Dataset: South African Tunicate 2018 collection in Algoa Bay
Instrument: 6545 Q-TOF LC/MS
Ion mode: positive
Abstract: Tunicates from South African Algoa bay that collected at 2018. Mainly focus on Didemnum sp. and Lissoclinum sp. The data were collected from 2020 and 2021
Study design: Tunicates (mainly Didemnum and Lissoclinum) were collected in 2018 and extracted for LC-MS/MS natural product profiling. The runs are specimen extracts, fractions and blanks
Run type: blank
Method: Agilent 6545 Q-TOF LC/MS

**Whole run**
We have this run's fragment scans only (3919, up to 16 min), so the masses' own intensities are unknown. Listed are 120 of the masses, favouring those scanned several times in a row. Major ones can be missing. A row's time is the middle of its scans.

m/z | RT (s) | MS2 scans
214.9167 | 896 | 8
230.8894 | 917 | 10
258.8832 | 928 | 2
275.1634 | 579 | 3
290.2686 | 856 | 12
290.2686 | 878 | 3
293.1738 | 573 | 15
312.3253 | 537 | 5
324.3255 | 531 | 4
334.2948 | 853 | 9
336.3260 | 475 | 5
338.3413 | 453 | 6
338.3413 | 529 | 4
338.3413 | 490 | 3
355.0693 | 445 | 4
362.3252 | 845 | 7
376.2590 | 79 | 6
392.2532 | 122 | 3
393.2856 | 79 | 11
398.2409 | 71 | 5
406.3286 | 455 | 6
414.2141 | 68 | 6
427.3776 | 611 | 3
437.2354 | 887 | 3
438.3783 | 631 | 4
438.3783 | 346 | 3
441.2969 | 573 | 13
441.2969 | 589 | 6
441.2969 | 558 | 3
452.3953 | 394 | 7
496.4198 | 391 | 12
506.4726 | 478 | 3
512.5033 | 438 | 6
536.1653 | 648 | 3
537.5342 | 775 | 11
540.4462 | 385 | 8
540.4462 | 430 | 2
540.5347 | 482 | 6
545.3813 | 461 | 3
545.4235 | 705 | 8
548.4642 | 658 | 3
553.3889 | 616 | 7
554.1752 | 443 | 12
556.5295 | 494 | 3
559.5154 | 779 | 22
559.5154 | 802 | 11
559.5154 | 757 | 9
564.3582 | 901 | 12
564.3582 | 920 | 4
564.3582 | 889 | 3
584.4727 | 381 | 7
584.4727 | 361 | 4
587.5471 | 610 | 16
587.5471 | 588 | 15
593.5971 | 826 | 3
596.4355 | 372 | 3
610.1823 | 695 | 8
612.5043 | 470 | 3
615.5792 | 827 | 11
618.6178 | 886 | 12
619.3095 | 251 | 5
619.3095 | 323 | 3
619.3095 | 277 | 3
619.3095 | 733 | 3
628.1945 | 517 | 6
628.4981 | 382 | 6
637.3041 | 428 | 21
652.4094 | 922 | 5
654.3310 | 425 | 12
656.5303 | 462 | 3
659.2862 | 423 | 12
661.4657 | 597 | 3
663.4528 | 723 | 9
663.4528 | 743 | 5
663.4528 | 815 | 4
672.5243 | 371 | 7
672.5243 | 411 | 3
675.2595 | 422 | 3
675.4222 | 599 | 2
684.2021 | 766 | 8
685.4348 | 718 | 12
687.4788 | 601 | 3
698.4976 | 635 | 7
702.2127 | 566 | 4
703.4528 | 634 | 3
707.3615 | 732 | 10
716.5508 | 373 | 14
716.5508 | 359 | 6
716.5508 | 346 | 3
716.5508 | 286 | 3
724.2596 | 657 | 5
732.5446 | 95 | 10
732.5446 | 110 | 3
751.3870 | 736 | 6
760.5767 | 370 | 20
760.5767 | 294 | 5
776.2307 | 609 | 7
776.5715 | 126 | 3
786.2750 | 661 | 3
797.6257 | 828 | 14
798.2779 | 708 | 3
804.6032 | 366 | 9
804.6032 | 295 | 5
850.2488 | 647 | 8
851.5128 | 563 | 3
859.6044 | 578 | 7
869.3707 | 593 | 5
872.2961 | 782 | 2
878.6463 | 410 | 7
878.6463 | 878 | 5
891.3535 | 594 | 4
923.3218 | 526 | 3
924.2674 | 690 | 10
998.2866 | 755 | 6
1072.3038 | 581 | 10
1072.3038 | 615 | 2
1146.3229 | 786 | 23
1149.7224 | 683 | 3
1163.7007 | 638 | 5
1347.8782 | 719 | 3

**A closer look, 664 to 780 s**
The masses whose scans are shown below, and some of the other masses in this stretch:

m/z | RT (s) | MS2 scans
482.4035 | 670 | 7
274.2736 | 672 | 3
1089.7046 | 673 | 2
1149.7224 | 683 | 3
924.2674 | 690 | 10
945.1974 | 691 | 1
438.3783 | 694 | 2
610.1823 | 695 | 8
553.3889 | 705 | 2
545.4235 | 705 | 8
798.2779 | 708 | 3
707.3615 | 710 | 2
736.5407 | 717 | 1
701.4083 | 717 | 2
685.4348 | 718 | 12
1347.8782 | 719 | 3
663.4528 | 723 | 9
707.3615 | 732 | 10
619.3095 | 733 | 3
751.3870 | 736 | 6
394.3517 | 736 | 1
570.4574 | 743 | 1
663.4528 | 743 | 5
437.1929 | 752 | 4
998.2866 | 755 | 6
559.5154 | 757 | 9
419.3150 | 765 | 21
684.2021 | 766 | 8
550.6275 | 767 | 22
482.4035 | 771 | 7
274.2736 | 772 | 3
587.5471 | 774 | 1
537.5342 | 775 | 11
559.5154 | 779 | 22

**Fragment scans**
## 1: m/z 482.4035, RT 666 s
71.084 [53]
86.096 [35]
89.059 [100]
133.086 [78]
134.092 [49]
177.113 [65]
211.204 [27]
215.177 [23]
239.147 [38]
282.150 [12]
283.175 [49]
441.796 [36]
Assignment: The ion is C25H56NO7+. This scan alone may not settle the call.
Peak formulas, by exact mass:
- 211.204 C14H27O+
- 283.175 C12H27O7+

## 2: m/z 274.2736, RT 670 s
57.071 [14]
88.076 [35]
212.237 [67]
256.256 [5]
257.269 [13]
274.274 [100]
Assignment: The ion is C16H36NO2+.
Peak formulas, by exact mass:
- 57.071 C4H9+
- 88.076 C4H10NO+
- 212.237 C14H30N+
- 274.274 C16H36NO2+ precursor

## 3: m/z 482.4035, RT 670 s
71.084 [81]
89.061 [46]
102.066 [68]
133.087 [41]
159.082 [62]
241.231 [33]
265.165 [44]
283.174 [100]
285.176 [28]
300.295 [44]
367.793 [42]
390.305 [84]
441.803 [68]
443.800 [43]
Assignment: Best ion formula, uncertain: C25H56NO7+. This scan alone may not settle the call. Some main peaks are unassigned, so the spectrum may be mixed.

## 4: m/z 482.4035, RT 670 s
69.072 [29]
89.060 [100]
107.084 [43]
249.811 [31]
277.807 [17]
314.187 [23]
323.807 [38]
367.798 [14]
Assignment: The ion is C25H56NO7+. This scan alone may not settle the call. Some main peaks are unassigned, so the spectrum may be mixed.

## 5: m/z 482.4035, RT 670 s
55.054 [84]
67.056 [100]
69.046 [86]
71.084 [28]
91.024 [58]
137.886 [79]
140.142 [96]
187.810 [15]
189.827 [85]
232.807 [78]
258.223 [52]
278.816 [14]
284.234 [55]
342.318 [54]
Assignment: Best ion formula, uncertain: C25H56NO7+. This scan alone may not settle the call. Some main peaks are unassigned, so the spectrum may be mixed.

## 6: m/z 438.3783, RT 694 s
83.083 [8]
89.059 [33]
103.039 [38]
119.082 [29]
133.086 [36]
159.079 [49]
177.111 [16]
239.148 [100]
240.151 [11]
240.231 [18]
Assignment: Best ion formula, uncertain: C23H52NO6+. This scan alone may not settle the call.
Peak formulas, by exact mass:
- 103.039 C4H7O3+
- 239.148 C10H23O6+
- 240.231 C15H30NO+
Ranked candidates for C23H48O6 [M+NH4]+:
- 2-[2-[2-[2-(2-tridecoxyethoxy)ethoxy]ethoxy]ethoxy]ethanol, CCCCCCCCCCCCCOCCOCCOCCOCCOCCO: 8%
- CCCCCCCCCCCC(C)OCCOCCOCCOCCOCCO (in silico): 5%
- other: 87%

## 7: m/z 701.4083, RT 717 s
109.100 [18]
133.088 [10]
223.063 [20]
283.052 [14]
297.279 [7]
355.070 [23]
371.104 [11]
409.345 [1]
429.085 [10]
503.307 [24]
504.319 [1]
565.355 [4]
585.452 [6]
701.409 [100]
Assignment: Best ion formula, uncertain: C42H63KO4P+. Another ion of the same compound would help confirm this.

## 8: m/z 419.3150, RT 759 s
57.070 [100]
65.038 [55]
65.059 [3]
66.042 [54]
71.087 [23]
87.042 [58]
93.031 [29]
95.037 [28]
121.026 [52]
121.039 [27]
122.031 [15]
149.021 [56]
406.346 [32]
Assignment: The ion is C26H43O4+. This scan alone may not settle the call. Some main peaks are unassigned, so the spectrum may be mixed.

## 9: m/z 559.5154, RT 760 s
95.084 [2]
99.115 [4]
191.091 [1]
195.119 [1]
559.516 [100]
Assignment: The ion is C34H68N2NaO2+. Another ion of the same compound would help confirm this.

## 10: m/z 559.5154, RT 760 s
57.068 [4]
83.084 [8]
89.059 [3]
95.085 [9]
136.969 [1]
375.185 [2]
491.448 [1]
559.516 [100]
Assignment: Best ion formula, uncertain: C34H68N2NaO2+. Another ion of the same compound would help confirm this.

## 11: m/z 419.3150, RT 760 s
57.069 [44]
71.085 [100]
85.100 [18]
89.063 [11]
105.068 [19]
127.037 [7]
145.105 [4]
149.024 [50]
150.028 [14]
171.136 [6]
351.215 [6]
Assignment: The ion is C26H43O4+. Likely class: Benzene and substituted derivatives. This scan alone may not settle the call.
Peak formulas, by exact mass:
- 57.069 C4H9+
- 71.085 C5H11+
- 149.024 C8H5O3+
Ranked candidates for C26H42O4 [M+H]+:
- Diisononyl phthalate, CC(C)CCCCCCOC(=O)c1ccccc1C(=O)OCCCCCCC(C)C: 23%
- Bis(3,5,5-trimethylhexyl) phthalate, CC(CCOC(=O)c1ccccc1C(=O)OCCC(C)CC(C)(C)C)CC(C)(C)C: 12%
- CC(C)CCCCCCCCOC(=O)c1ccccc1C(=O)OCCCCC(C)C: 6%
- CC(C)CCCCCCCOC(=O)c1ccccc1C(=O)OCCCCCC(C)C: 5%
- 2-O-(8-methylnonyl) 1-O-octyl benzene-1,2-dicarboxylate, CCCCCCCCOC(=O)c1ccccc1C(=O)OCCCCCCCC(C)C: 3%
- other: 51%

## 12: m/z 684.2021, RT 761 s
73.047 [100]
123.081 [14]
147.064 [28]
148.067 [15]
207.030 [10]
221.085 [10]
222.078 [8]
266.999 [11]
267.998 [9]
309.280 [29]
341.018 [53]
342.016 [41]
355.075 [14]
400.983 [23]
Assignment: Reads as siloxane background ion.

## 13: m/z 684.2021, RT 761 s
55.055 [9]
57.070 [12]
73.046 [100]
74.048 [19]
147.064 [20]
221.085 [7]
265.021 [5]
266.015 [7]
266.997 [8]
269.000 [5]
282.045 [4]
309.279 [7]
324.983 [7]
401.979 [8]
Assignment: Reads as siloxane background ion.

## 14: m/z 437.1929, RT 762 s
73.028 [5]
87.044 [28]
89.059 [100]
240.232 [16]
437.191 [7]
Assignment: Best ion formula, uncertain: C24H30NaO6+. This scan alone may not settle the call.
Peak formulas, by exact mass:
- 73.028 C3H5O2+
- 87.044 C4H7O2+
- 437.191 C24H30NaO6+ precursor

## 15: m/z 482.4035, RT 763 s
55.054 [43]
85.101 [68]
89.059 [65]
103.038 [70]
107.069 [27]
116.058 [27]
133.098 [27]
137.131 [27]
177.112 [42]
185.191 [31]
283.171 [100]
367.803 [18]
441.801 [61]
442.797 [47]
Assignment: Small ions: 107.069 C4H11O3+, 103.038 C4H7O3+, 89.059 C4H9O2+, 85.101 C6H13+, 55.054 C4H7+. Possible markers: 89.059 (polyethylene glycol unit).

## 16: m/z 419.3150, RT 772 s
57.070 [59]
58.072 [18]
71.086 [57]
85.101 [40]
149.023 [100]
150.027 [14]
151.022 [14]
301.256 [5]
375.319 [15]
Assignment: Ranked ion formulas (unconfirmed): C26H43O4+, score 0.58. If right, neutral C26H42O4, [M+H]+. If C26H43O4+: assigned product ions: 149.023 C8H5O3+, 85.101 C6H13+, 71.086 C5H11+, 57.070 C4H9+.

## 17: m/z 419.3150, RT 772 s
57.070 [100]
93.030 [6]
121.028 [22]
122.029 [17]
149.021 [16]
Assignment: Likely formula C26H42O4 ([M+H]+, ion C26H43O4+). Likely class: Benzene and substituted derivatives.
Peak formulas, by exact mass:
- 57.070 C4H9+
- 121.028 C7H5O2+

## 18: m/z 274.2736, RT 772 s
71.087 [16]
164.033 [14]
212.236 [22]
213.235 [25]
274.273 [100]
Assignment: Best ion formula, uncertain: C16H36NO2+.

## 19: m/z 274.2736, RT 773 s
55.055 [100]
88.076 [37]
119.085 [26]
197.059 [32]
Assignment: Best ion formula, uncertain: C16H36NO2+.
Peak formulas, by exact mass:
- 55.055 C4H7+
- 88.076 C4H10NO+

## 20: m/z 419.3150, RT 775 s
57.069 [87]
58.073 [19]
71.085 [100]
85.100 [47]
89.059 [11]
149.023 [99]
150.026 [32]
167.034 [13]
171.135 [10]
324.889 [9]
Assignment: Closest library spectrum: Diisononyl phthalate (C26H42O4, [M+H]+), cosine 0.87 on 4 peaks; too weak to name it. Ranked ion formulas (unconfirmed): C26H43O4+, score 0.73. If right, neutral C26H42O4, [M+H]+. If C26H43O4+: fragment formulas: 167.034 C8H7O4+, 149.023 C8H5O3+, 71.085 C5H11+, 57.069 C4H9+.

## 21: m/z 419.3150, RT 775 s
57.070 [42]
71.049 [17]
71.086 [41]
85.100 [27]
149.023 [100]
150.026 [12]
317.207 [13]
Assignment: Ranked ion formulas (unconfirmed): C26H43O4+, score 0.74. If right, neutral C26H42O4, [M+H]+. If C26H43O4+: fragments: 149.023 C8H5O3+, 71.086 C5H11+, 71.049 C4H7O+, 57.070 C4H9+.

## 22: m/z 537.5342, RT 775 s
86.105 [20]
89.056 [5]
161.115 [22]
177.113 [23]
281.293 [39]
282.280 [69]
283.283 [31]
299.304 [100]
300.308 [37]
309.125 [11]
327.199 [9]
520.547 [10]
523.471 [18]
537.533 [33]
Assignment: The ion is C34H69N2O2+. This scan alone may not settle the call.

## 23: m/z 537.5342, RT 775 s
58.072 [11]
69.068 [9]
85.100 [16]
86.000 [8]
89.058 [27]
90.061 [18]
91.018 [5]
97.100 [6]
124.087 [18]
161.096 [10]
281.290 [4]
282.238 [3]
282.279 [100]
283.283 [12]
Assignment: Best ion formula, uncertain: C34H69N2O2+.

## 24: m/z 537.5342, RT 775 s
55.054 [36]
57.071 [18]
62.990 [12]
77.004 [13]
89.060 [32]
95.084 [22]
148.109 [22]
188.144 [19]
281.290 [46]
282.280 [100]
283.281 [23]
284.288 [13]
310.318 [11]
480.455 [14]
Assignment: Best ion formula, uncertain: C34H69N2O2+.

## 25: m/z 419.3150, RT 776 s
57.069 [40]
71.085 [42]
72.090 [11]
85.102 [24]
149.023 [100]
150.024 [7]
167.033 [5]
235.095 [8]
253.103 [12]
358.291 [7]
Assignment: Ranked ion formulas (unconfirmed): C26H43O4+, score 0.79. If right, neutral C26H42O4, [M+H]+. If C26H43O4+: fragments: 235.095 C13H15O4+, 149.023 C8H5O3+, 85.102 C6H13+, 71.085 C5H11+, 57.069 C4H9+.

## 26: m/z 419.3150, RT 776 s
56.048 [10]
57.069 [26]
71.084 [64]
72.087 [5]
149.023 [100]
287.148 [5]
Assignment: [M+H]+ of C26H42O4; a weak lead is Diisononyl phthalate, CC(C)CCCCCCOC(=O)c1ccccc1C(=O)OCCCCCCC(C)C or something close to it. Likely class: Benzene and substituted derivatives. This scan alone may not settle the call.
Peak formulas, by exact mass:
- 57.069 C4H9+
- 149.023 C8H5O3+
Ranked candidates for C26H42O4 [M+H]+:
- Diisononyl phthalate, CC(C)CCCCCCOC(=O)c1ccccc1C(=O)OCCCCCCC(C)C: 34%
- Bis(3,5,5-trimethylhexyl) phthalate, CC(CCOC(=O)c1ccccc1C(=O)OCCC(C)CC(C)(C)C)CC(C)(C)C: 8%
- CC(C)CCCCCCCOC(=O)c1ccccc1C(=O)OCCCCCC(C)C: 6%
- Dinonyl phthalate, CCCCCCCCCOC(=O)c1ccccc1C(=O)OCCCCCCCCC: 3%
- bis(2,6-dimethylheptyl) benzene-1,2-dicarboxylate, CC(C)CCCC(C)COC(=O)c1ccccc1C(=O)OCC(C)CCCC(C)C: 3%
- other: 46%

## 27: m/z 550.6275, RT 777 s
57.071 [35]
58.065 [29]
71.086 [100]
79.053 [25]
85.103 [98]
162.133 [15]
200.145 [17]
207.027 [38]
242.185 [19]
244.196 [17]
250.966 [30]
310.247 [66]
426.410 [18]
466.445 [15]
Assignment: Likely formula C38H79N ([M+H]+, ion C38H80N+). Some main peaks are unassigned, so the spectrum may be mixed.

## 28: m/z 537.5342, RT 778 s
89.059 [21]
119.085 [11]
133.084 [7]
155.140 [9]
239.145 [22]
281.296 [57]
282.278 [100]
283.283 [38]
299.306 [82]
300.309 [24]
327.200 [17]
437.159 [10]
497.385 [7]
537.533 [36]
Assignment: Likely formula C34H68N2O2 ([M+H]+, ion C34H69N2O2+). This scan alone may not settle the call.
Peak formulas, by exact mass:
- 119.085 C9H11+
- 281.296 C18H37N2+
- 282.278 C18H36NO+
- 299.306 C18H39N2O+
- 537.533 C34H69N2O2+ precursor
Ranked candidates for C34H68N2O2 [M+H]+:
- N-[2-(hexadecanoylamino)ethyl]hexadecanamide, CCCCCCCCCCCCCCCC(=O)NCCNC(=O)CCCCCCCCCCCCCCC: 42%
- other: 58%

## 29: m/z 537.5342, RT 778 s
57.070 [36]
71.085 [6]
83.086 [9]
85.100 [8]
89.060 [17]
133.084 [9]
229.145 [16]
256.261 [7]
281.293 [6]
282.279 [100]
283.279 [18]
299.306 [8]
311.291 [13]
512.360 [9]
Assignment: Likely formula C34H68N2O2 ([M+H]+, ion C34H69N2O2+).
Peak formulas, by exact mass:
- 57.070 C4H9+
- 71.085 C5H11+
- 83.086 C6H11+
- 85.100 C6H13+
- 282.279 C18H36NO+
- 299.306 C18H39N2O+
Ranked candidates for C34H68N2O2 [M+H]+:
- N-[2-(hexadecanoylamino)ethyl]hexadecanamide, CCCCCCCCCCCCCCCC(=O)NCCNC(=O)CCCCCCCCCCCCCCC: 38%
- other: 62%

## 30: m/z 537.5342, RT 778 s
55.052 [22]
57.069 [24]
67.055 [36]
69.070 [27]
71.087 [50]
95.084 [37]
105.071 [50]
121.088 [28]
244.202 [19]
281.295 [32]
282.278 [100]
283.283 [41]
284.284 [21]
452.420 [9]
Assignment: Likely formula C34H68N2O2 ([M+H]+, ion C34H69N2O2+).
Peak formulas, by exact mass:
- 57.069 C4H9+
- 67.055 C5H7+
- 69.070 C5H9+
- 121.088 C8H11N+•
- 281.295 C18H37N2+
- 282.278 C18H36NO+
Ranked candidates for C34H68N2O2 [M+H]+:
- N-[2-(hexadecanoylamino)ethyl]hexadecanamide, CCCCCCCCCCCCCCCC(=O)NCCNC(=O)CCCCCCCCCCCCCCC: 38%
- 2-hexyl-N-[2-(2-hexyldecanoylamino)ethyl]decanamide, CCCCCCCCC(CCCCCC)C(=O)NCCNC(=O)C(CCCCCC)CCCCCCCC: 4%
- other: 58%

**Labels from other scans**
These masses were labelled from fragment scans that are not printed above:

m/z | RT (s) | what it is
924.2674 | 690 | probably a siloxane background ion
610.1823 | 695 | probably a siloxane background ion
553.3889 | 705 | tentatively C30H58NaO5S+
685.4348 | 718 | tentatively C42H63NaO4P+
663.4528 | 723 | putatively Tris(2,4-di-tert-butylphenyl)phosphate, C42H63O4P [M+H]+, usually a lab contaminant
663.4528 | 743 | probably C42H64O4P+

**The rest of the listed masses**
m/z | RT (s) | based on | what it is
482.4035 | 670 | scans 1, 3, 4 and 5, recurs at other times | probably C25H56NO7+ (perhaps background, or a peak's tail)
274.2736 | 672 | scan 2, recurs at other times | C16H36NO2+ (perhaps background, or a peak's tail)
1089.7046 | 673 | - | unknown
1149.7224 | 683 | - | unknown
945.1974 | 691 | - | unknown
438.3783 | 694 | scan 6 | tentatively C23H52NO6+
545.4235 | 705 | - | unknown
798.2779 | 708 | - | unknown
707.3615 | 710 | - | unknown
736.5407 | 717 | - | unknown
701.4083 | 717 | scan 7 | tentatively C42H63KO4P+
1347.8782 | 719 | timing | probably [2M+Na]+ of the molecule that gives 663.4528 (putatively Tris(2,4-di-tert-butylphenyl)phosphate), usually a lab contaminant
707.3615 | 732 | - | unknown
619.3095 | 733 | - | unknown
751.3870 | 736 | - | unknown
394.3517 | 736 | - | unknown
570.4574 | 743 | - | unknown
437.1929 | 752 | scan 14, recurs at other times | tentatively C24H30NaO6+ (perhaps background, or a peak's tail)
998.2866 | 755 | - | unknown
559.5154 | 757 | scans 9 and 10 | probably C34H68N2NaO2+
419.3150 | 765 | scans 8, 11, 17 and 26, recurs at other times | tentatively Diisononyl phthalate or an isomer, C26H42O4 [M+H]+, usually a lab contaminant (perhaps background, or a peak's tail)
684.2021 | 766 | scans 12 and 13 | probably a siloxane background ion
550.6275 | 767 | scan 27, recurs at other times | probably C38H79N [M+H]+ (the spectrum may be mixed) (perhaps background, or a peak's tail)
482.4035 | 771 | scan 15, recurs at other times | unknown (perhaps background, or a peak's tail)
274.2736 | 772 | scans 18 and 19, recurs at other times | tentatively C16H36NO2+ (perhaps background, or a peak's tail)
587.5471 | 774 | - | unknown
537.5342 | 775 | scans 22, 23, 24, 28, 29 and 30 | probably C34H68N2O2 [M+H]+
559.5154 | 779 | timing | probably [M+Na]+ of the molecule that gives 537.5342 (C34H68N2O2)

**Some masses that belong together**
- At 723 s, 2 masses probably come from one molecule, putatively Tris(2,4-di-tert-butylphenyl)phosphate (C42H63O4P), usually a lab contaminant: 663.4528 [M+H]+ and 1347.8782 [2M+Na]+.
- At 775 s, 2 masses probably come from one molecule, C34H68N2O2: 537.5342 [M+H]+ and 559.5154 [M+Na]+.